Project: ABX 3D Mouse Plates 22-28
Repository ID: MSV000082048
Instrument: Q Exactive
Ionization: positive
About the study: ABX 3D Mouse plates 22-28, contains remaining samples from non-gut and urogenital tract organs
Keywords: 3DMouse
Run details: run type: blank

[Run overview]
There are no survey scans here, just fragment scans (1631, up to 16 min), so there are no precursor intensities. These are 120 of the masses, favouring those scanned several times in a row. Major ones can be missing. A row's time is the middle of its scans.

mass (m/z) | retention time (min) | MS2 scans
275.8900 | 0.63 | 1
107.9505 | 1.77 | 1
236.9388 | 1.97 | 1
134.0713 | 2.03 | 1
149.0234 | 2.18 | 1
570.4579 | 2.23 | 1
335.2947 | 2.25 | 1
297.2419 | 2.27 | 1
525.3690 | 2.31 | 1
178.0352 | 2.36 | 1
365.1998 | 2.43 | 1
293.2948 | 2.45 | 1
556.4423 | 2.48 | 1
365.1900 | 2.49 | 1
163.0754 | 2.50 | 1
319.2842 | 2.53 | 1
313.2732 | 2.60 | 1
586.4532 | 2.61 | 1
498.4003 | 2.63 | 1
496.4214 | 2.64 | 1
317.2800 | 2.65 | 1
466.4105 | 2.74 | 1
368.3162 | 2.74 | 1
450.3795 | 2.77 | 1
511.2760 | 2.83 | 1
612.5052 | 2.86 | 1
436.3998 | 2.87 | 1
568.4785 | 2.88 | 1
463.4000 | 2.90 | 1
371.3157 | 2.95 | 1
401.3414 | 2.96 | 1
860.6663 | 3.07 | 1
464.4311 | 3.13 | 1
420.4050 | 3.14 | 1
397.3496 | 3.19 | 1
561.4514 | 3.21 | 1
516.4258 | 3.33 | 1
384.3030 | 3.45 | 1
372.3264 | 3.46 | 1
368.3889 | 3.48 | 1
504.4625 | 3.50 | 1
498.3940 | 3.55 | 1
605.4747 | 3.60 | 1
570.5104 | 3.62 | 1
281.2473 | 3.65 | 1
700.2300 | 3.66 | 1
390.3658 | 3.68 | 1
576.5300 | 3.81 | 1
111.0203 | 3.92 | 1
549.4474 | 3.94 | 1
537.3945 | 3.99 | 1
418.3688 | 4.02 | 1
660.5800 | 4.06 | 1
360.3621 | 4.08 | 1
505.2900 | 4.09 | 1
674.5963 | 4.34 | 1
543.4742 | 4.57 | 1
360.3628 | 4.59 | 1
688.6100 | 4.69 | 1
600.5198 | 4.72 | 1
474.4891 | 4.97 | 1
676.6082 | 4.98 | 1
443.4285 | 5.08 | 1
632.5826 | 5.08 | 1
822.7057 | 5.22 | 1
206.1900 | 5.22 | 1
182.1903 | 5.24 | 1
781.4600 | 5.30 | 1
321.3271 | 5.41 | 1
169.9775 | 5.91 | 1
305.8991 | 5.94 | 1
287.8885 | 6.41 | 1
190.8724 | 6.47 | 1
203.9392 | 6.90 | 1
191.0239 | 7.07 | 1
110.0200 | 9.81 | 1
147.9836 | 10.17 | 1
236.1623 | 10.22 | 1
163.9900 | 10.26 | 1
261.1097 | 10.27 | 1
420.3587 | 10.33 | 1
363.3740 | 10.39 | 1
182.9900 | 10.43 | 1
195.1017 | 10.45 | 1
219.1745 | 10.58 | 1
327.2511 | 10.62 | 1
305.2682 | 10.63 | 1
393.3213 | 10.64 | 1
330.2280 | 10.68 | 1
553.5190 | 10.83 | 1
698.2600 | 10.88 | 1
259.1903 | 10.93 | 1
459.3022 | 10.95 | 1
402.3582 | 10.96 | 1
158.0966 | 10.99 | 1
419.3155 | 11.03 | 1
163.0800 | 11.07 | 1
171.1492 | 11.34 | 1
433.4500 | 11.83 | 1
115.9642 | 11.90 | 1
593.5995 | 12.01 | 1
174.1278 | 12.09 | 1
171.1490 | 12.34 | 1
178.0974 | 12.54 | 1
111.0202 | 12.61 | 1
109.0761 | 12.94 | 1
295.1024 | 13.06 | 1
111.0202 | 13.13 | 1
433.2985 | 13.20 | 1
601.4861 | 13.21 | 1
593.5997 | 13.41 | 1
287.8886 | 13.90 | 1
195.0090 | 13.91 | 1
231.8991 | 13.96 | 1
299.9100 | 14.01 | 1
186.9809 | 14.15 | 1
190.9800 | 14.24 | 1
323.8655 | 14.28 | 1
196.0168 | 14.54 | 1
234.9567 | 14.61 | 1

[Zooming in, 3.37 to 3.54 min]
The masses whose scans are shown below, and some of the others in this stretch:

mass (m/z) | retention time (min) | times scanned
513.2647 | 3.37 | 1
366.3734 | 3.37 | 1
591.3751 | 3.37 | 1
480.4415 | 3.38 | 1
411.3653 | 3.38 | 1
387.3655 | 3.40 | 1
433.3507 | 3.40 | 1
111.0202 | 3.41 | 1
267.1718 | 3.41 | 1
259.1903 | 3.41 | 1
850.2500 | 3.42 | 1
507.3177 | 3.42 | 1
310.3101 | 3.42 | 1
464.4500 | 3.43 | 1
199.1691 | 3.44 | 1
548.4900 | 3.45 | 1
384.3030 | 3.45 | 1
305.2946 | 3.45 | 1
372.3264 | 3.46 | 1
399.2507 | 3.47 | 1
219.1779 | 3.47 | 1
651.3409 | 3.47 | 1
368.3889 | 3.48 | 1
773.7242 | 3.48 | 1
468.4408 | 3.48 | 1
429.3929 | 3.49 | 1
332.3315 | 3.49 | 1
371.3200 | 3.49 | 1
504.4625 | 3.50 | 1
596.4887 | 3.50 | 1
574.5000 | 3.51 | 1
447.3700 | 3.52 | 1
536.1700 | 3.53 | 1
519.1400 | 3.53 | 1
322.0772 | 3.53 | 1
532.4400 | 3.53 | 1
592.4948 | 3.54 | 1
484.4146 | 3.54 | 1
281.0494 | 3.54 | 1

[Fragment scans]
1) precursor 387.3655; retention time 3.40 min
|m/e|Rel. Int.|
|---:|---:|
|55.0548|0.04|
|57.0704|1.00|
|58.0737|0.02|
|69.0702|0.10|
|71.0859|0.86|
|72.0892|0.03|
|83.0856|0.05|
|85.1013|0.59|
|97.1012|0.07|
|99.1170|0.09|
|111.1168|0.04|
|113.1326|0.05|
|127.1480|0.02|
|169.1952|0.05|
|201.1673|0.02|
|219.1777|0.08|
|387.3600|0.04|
C24H51OS+; most likely C24H50OS as [M+H]+. No structure assigned. (p = 0.81).
Possible structures for C24H50OS [M+H]+ (probability): 1-dodecylsulfinyldodecane, CCCCCCCCCCCCS(=O)CCCCCCCCCCCC, p=49%; 5-dodecan-5-ylsulfinyldodecane, CCCCCCCC(CCCC)S(=O)C(CCCC)CCCCCCC, p=6%; something else, p=45%
Annotated peaks: m/z 219.1777 C12H27OS+; m/z 169.1952 C12H25+; m/z 113.1326 C8H17+; m/z 99.1170 C7H15+; m/z 97.1012 C7H13+; m/z 85.1013 C6H13+; m/z 83.0856 C6H11+; m/z 71.0859 C5H11+; m/z 69.0702 C5H9+; m/z 57.0704 C4H9+

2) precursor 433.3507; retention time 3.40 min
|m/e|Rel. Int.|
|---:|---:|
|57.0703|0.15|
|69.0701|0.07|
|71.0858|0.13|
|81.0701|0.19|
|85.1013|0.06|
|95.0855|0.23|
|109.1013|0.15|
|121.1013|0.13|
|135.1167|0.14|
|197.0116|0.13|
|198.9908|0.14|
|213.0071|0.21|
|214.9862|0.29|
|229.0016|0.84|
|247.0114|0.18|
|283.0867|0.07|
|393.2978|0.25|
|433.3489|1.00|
Low-mass fragments fit 135.1167 C10H15+, 121.1013 C9H13+, 109.1013 C8H13+, 95.0855 C7H11+, 85.1013 C6H13+, 81.0701 C6H9+, 71.0858 C5H11+, 69.0701 C5H9+, 57.0703 C4H9+.

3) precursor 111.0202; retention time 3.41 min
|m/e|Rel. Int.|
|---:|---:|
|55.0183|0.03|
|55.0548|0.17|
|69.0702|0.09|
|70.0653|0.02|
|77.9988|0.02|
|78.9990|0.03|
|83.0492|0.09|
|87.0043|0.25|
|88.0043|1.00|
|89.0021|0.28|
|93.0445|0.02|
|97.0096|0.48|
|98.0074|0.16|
Unassigned.

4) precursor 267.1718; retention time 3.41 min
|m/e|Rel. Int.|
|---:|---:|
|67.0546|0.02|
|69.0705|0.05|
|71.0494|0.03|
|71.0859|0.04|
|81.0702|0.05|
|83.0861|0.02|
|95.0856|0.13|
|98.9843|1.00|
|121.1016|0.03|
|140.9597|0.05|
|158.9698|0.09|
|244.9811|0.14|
C12H28O4P+; most likely C12H27O4P as [M+H]+. No structure assigned. (p = 0.93).
Possible structures for C12H27O4P [M+H]+ (probability): Dodecyl dihydrogen phosphate, CCCCCCCCCCCCOP(=O)(O)O, p=41%; Tributyl phosphate, CCCCOP(=O)(OCCCC)OCCCC, p=7%; something else, p=52%
Annotated peaks: m/z 98.9843 H4O4P+; m/z 95.0856 C7H11+; m/z 81.0702 C6H9+; m/z 71.0859 C5H11+; m/z 69.0705 C5H9+

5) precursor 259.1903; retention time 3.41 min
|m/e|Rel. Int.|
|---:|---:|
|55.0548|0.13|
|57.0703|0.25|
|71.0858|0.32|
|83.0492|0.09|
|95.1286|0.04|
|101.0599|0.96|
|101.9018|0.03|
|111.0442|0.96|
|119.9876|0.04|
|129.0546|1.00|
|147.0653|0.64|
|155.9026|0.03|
Likely Mono(2-ethylhexyl) adipate, CCCCC(CC)COC(=O)CCCCC(=O)O or a close isomer (C14H26O4, [M+H]+). (p = 0.83).
Possible structures for C14H26O4 [M+H]+ (probability): Mono(2-ethylhexyl) adipate, CCCCC(CC)COC(=O)CCCCC(=O)O, p=20%; Diisobutyl adipate, CC(C)COC(=O)CCCCC(=O)OCC(C)C, p=4%; something else, p=76%
Annotated peaks: m/z 147.0653 C6H11O4+; m/z 129.0546 C6H9O3+; m/z 111.0442 C6H7O2+; m/z 101.0599 C5H9O2+; m/z 83.0492 C5H7O+; m/z 71.0858 C5H11+; m/z 57.0703 C4H9+; m/z 55.0548 C4H7+

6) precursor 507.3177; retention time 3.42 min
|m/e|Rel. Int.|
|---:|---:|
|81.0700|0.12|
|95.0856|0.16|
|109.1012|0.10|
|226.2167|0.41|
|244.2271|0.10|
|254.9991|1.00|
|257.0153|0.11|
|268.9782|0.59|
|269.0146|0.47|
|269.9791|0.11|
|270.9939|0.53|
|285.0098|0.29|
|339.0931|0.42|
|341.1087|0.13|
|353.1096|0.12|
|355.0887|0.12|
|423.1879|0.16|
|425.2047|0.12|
Low-mass fragments fit 109.1012 C8H13+, 95.0856 C7H11+, 81.0700 C6H9+.

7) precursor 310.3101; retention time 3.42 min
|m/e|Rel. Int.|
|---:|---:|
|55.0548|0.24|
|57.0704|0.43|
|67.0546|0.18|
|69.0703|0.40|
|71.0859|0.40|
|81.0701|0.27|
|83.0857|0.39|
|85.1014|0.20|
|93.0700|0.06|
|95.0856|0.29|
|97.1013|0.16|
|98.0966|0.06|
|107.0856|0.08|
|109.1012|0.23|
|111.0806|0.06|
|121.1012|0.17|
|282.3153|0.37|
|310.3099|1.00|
C20H40NO+; most likely C20H39NO as [M+H]+. No structure assigned. (p = 0.72).
Annotated peaks: m/z 310.3099 C20H40NO+ (precursor); m/z 282.3153 C19H40N+ (CO lost); m/z 121.1012 C9H13+; m/z 111.0806 C7H11O+; m/z 109.1012 C8H13+; m/z 107.0856 C8H11+; m/z 98.0966 C6H12N+; m/z 97.1013 C7H13+; m/z 95.0856 C7H11+; m/z 93.0700 C7H9+; m/z 85.1014 C6H13+; m/z 83.0857 C6H11+; m/z 81.0701 C6H9+; m/z 71.0859 C5H11+; m/z 69.0703 C5H9+; m/z 67.0546 C5H7+; m/z 57.0704 C4H9+; m/z 55.0548 C4H7+

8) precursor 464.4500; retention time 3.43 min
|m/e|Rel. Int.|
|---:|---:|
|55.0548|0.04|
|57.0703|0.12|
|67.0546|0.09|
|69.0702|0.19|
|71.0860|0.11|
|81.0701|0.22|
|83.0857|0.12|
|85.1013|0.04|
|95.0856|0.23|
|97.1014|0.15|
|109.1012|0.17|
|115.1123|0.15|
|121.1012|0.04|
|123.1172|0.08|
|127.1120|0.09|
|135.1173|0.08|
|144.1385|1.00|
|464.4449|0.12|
Low-mass fragments fit 144.1385 C8H18NO+, 135.1173 C10H15+, 127.1120 C8H15O+, 123.1172 C9H15+, 115.1123 C7H15O+, 109.1012 C8H13+, 97.1014 C7H13+, 95.0856 C7H11+, 83.0857 C6H11+, 81.0701 C6H9+, 71.0860 C5H11+, 69.0702 C5H9+, 67.0546 C5H7+, 57.0703 C4H9+.

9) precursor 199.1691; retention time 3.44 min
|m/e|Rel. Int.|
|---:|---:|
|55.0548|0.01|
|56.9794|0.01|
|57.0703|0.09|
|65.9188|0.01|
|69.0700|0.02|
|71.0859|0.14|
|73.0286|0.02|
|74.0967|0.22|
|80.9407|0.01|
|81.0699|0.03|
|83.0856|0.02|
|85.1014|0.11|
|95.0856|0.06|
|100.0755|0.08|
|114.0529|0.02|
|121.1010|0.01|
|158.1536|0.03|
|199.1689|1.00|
Composition C12H23O2+; not identified further. (p = 1.00).
Annotated peaks: m/z 199.1689 C12H23O2+ (precursor); m/z 121.1010 C9H13+; m/z 95.0856 C7H11+; m/z 85.1014 C6H13+; m/z 83.0856 C6H11+; m/z 81.0699 C6H9+; m/z 73.0286 C3H5O2+; m/z 71.0859 C5H11+; m/z 69.0700 C5H9+; m/z 57.0703 C4H9+; m/z 55.0548 C4H7+

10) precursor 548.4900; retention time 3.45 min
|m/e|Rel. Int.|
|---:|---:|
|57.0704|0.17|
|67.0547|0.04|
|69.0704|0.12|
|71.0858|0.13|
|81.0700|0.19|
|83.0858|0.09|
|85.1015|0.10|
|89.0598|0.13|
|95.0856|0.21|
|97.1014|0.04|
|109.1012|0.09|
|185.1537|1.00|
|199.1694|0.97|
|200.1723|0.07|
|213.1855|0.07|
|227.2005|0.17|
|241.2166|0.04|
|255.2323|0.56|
Low-mass fragments fit 109.1012 C8H13+, 95.0856 C7H11+, 89.0598 C4H9O2+, 85.1015 C6H13+, 83.0858 C6H11+, 81.0700 C6H9+, 71.0858 C5H11+, 69.0704 C5H9+, 57.0704 C4H9+. Ranked ion formulas (unconfirmed): C31H66NO6+ 0.30.

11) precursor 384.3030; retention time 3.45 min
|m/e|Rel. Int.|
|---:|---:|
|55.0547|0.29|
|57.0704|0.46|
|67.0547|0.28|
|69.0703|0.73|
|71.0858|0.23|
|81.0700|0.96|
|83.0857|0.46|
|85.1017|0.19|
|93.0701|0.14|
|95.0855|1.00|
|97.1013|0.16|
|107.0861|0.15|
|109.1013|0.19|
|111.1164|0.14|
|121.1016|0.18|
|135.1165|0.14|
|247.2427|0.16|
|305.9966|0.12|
Low-mass fragments fit 135.1165 C10H15+, 121.1016 C9H13+, 111.1164 C8H15+, 109.1013 C8H13+, 107.0861 C8H11+, 97.1013 C7H13+, 95.0855 C7H11+, 93.0701 C7H9+, 85.1017 C6H13+, 83.0857 C6H11+, 81.0700 C6H9+, 71.0858 C5H11+, 69.0703 C5H9+, 67.0547 C5H7+, 57.0704 C4H9+, 55.0547 C4H7+. Ranked ion formulas (unconfirmed): C22H43NO2P+ 0.08.

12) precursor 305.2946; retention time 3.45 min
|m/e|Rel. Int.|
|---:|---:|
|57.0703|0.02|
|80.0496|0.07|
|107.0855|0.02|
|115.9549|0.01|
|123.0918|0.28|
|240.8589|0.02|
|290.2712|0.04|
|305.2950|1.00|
Composition C20H37N2+; not identified further. (p = 0.91).
Annotated peaks: m/z 305.2950 C20H37N2+ (precursor); m/z 290.2712 C19H34N2+•; m/z 123.0918 C7H11N2+; m/z 107.0855 C8H11+; m/z 80.0496 C5H6N+; m/z 57.0703 C4H9+

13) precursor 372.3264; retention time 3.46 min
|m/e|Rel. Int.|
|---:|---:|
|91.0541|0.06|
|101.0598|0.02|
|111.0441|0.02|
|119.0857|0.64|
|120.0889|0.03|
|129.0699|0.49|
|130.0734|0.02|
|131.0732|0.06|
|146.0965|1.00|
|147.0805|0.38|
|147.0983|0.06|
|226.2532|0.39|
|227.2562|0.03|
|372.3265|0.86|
Ion formula probably C25H42NO+. (p = 0.61).
Possible structures for C25H41NO [M+H]+ (probability): CCCCCC(C)(C)N1CCc2cc(C)ccc2C1C(=O)C(C)(C)CCC, p=13%; something else, p=87%
Annotated peaks: m/z 372.3265 C25H42NO+ (precursor); m/z 226.2532 C15H32N+; m/z 147.0805 C10H11O+; m/z 146.0965 C10H12N+; m/z 129.0699 C10H9+; m/z 119.0857 C9H11+; m/z 91.0541 C7H7+

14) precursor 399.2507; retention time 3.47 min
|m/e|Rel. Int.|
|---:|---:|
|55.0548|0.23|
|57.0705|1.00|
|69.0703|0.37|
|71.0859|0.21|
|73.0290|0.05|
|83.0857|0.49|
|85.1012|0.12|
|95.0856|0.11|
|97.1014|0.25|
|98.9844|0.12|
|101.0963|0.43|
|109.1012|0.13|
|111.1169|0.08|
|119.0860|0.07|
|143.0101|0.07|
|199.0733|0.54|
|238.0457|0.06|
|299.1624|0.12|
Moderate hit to Tri(butoxyethyl)phosphate, CCCCOCCOP(=O)(OCCOCCCC)OCCOCCCC; C18H39O7P as [M+H]+. The formula is firmer than the structure.
Annotated peaks: m/z 299.1624 C12H28O6P+; m/z 199.0733 C6H16O5P+; m/z 143.0101 C2H8O5P+; m/z 101.0963 C6H13O+; m/z 98.9844 H4O4P+; m/z 83.0857 C6H11+; m/z 57.0705 C4H9+; m/z 55.0548 C4H7+

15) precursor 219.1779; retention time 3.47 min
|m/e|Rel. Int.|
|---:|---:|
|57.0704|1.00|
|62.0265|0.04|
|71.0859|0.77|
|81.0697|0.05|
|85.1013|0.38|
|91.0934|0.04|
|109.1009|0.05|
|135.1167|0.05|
Ion formula probably C12H27OS+. This spectrum alone may not be enough to confirm it. (p = 0.83).
Annotated peaks: m/z 109.1009 C8H13+; m/z 85.1013 C6H13+; m/z 81.0697 C6H9+; m/z 71.0859 C5H11+; m/z 57.0704 C4H9+

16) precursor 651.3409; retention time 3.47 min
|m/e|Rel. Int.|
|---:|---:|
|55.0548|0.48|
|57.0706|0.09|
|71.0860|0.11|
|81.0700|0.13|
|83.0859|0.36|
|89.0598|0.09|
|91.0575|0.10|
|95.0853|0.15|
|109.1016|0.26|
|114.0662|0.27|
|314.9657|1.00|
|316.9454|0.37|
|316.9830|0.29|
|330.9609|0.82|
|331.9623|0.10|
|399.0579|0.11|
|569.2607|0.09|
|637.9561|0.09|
Low-mass fragments fit 114.0662 C4H8N3O+, 109.1016 C8H13+, 95.0853 C7H11+, 89.0598 C4H9O2+, 83.0859 C6H11+, 81.0700 C6H9+, 71.0860 C5H11+, 57.0706 C4H9+, 55.0548 C4H7+.

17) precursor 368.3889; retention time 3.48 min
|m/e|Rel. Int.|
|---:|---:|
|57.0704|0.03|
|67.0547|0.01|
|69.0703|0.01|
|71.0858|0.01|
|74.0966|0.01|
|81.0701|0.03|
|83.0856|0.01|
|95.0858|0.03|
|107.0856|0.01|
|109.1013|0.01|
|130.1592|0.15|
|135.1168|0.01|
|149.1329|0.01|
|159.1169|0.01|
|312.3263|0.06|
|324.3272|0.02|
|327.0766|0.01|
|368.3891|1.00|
C24H50NO+; most likely C24H49NO as [M+H]+. No structure assigned. (p = 0.91). Likely class: Fatty Acyls.
Possible structures for C24H49NO [M+H]+ (probability): N,N-dibutylhexadecanamide, CCCCCCCCCCCCCCCC(=O)N(CCCC)CCCC, p=50%; something else, p=50%
Annotated peaks: m/z 368.3891 C24H50NO+ (precursor); m/z 324.3272 C21H42NO+ (C3H8 lost); m/z 312.3263 C20H42NO+ (C4H8 lost); m/z 149.1329 C11H17+; m/z 135.1168 C10H15+; m/z 130.1592 C8H20N+; m/z 109.1013 C8H13+; m/z 107.0856 C8H11+; m/z 95.0858 C7H11+; m/z 83.0856 C6H11+; m/z 81.0701 C6H9+; m/z 74.0966 C4H12N+; m/z 71.0858 C5H11+; m/z 69.0703 C5H9+; m/z 67.0547 C5H7+; m/z 57.0704 C4H9+

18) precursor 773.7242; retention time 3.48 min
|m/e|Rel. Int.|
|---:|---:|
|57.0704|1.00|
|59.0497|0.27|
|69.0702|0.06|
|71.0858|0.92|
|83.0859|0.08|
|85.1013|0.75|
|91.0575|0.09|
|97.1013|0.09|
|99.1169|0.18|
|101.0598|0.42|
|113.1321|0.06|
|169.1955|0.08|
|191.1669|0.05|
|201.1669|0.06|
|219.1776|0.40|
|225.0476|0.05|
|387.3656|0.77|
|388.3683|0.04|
Comes out with scan 1, and the two masses fit one molecule, C24H50OS, as [M+H]+ there and [2M+H]+ here. That would make the ion C48H101O2S2+.
Annotated peaks: m/z 387.3656 C24H51OS+; m/z 219.1776 C12H27OS+; m/z 201.1669 C12H25S+; m/z 169.1955 C12H25+; m/z 113.1321 C8H17+; m/z 101.0598 C5H9O2+; m/z 99.1169 C7H15+; m/z 97.1013 C7H13+; m/z 91.0575 C4H11S+; m/z 85.1013 C6H13+; m/z 83.0859 C6H11+; m/z 71.0858 C5H11+; m/z 69.0702 C5H9+; m/z 59.0497 C3H7O+; m/z 57.0704 C4H9+

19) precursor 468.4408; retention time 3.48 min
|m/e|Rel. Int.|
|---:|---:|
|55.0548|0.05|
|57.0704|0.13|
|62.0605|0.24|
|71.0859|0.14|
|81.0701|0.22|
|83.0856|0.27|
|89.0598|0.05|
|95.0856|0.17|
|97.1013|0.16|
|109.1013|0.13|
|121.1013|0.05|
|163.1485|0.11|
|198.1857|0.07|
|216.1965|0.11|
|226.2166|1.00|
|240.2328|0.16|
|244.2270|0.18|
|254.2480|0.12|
Ion formula probably C29H58NO3+. (p = 0.76).
Annotated peaks: m/z 254.2480 C16H32NO+; m/z 244.2270 C14H30NO2+; m/z 240.2328 C15H30NO+; m/z 226.2166 C14H28NO+; m/z 216.1965 C12H26NO2+; m/z 198.1857 C12H24NO+; m/z 163.1485 C12H19+; m/z 121.1013 C9H13+; m/z 109.1013 C8H13+; m/z 97.1013 C7H13+; m/z 95.0856 C7H11+; m/z 83.0856 C6H11+; m/z 81.0701 C6H9+; m/z 71.0859 C5H11+; m/z 62.0605 C2H8NO+; m/z 57.0704 C4H9+; m/z 55.0548 C4H7+

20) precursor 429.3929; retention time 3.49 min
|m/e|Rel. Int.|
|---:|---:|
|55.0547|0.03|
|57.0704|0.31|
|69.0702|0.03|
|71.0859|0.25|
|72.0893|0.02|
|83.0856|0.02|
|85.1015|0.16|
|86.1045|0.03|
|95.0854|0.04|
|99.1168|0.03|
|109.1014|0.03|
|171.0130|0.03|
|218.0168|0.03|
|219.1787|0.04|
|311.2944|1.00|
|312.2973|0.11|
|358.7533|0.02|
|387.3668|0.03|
Ion formula probably C26H53O4+. (p = 0.79).
Annotated peaks: m/z 311.2944 C20H39O2+; m/z 95.0854 C7H11+; m/z 85.1015 C6H13+; m/z 71.0859 C5H11+; m/z 57.0704 C4H9+

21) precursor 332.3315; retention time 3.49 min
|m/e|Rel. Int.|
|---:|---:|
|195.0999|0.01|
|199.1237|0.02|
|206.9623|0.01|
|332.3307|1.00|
Ion formula probably C23H42N+.

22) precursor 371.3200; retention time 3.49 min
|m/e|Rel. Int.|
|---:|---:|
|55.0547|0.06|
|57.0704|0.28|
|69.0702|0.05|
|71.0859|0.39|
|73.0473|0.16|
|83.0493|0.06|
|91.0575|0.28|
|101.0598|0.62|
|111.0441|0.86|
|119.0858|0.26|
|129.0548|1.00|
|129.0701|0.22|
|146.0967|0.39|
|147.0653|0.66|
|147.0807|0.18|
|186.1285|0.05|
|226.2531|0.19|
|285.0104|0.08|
Low-mass fragments fit 146.0967 C10H12N+, 129.0701 C10H9+, 129.0548 C6H9O3+, 119.0858 C9H11+, 111.0441 C6H7O2+, 101.0598 C5H9O2+, 83.0493 C5H7O+, 71.0859 C5H11+, 69.0702 C5H9+, 57.0704 C4H9+, 55.0547 C4H7+.

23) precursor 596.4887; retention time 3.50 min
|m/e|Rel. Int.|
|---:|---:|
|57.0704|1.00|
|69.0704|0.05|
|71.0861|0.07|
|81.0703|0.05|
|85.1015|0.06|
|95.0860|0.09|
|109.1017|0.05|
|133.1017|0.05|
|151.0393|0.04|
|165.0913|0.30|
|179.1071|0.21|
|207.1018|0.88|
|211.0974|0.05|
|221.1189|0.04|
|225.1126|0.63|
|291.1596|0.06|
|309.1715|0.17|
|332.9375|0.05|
Ranked ion formulas (unconfirmed): C35H66NO6+ 0.87. The first would be C35H62O6 as [M+NH4]+. Under C35H66NO6+: fragment formulas: 291.1596 C17H23O4+, 225.1126 C12H17O4+, 211.0974 C11H15O4+, 207.1018 C12H15O3+, 179.1071 C11H15O2+, 165.0913 C10H13O2+, 151.0393 C8H7O3+, 133.1017 C10H13+, 109.1017 C8H13+, 95.0860 C7H11+, 85.1015 C6H13+, 81.0703 C6H9+, 71.0861 C5H11+, 69.0704 C5H9+, 57.0704 C4H9+.

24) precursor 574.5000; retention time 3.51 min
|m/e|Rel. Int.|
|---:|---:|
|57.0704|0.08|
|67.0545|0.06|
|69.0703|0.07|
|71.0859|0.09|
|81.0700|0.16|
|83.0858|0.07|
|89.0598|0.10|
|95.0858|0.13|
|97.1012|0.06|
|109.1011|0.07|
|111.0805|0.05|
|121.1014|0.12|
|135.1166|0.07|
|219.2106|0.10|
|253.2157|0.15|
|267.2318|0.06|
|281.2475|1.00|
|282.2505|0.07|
Low-mass fragments fit 135.1166 C10H15+, 121.1014 C9H13+, 111.0805 C7H11O+, 109.1011 C8H13+, 97.1012 C7H13+, 95.0858 C7H11+, 89.0598 C4H9O2+, 83.0858 C6H11+, 81.0700 C6H9+, 71.0859 C5H11+, 69.0703 C5H9+, 67.0545 C5H7+, 57.0704 C4H9+.

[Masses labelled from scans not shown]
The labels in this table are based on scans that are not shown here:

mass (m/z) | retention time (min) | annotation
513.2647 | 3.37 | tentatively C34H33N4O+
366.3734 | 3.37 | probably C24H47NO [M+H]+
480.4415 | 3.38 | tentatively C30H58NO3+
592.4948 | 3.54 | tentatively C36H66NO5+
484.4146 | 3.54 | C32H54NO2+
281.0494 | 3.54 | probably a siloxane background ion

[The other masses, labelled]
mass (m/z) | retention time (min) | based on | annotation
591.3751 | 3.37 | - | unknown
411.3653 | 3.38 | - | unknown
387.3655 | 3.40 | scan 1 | probably C24H50OS [M+H]+
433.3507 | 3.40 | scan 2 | unknown
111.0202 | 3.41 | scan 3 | unknown
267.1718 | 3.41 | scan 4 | probably C12H27O4P [M+H]+
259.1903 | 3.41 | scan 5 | likely Mono(2-ethylhexyl) adipate or an isomer, C14H26O4 [M+H]+, usually a lab contaminant
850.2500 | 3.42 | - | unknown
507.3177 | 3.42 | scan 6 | unknown
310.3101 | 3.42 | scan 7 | probably C20H39NO [M+H]+
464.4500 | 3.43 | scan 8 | unknown
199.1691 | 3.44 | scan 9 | C12H23O2+
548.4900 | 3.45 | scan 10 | unknown
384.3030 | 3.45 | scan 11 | unknown
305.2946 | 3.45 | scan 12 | C20H37N2+
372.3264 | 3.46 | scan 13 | tentatively C25H42NO+
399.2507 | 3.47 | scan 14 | tentatively Tri(butoxyethyl)phosphate or an isomer, C18H39O7P [M+H]+, usually a lab contaminant
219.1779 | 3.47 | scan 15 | tentatively C12H27OS+
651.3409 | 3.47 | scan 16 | unknown
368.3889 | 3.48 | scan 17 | probably C24H49NO [M+H]+
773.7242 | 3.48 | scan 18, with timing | probably [2M+H]+ of the molecule that gives 387.3655 (C24H50OS)
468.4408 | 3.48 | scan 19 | tentatively C29H58NO3+
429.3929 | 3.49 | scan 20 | tentatively C26H53O4+
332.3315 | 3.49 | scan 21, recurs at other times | tentatively C23H42N+ (perhaps background, or a peak's tail)
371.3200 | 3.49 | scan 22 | unknown
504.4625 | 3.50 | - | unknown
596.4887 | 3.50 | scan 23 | unknown
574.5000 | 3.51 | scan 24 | unknown
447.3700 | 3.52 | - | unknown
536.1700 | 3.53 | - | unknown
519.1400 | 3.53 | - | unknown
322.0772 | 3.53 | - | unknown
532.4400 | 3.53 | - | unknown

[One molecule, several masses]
- At 3.40 min, 2 masses probably come from one molecule, C24H50OS: 387.3655 [M+H]+ and 773.7242 [2M+H]+.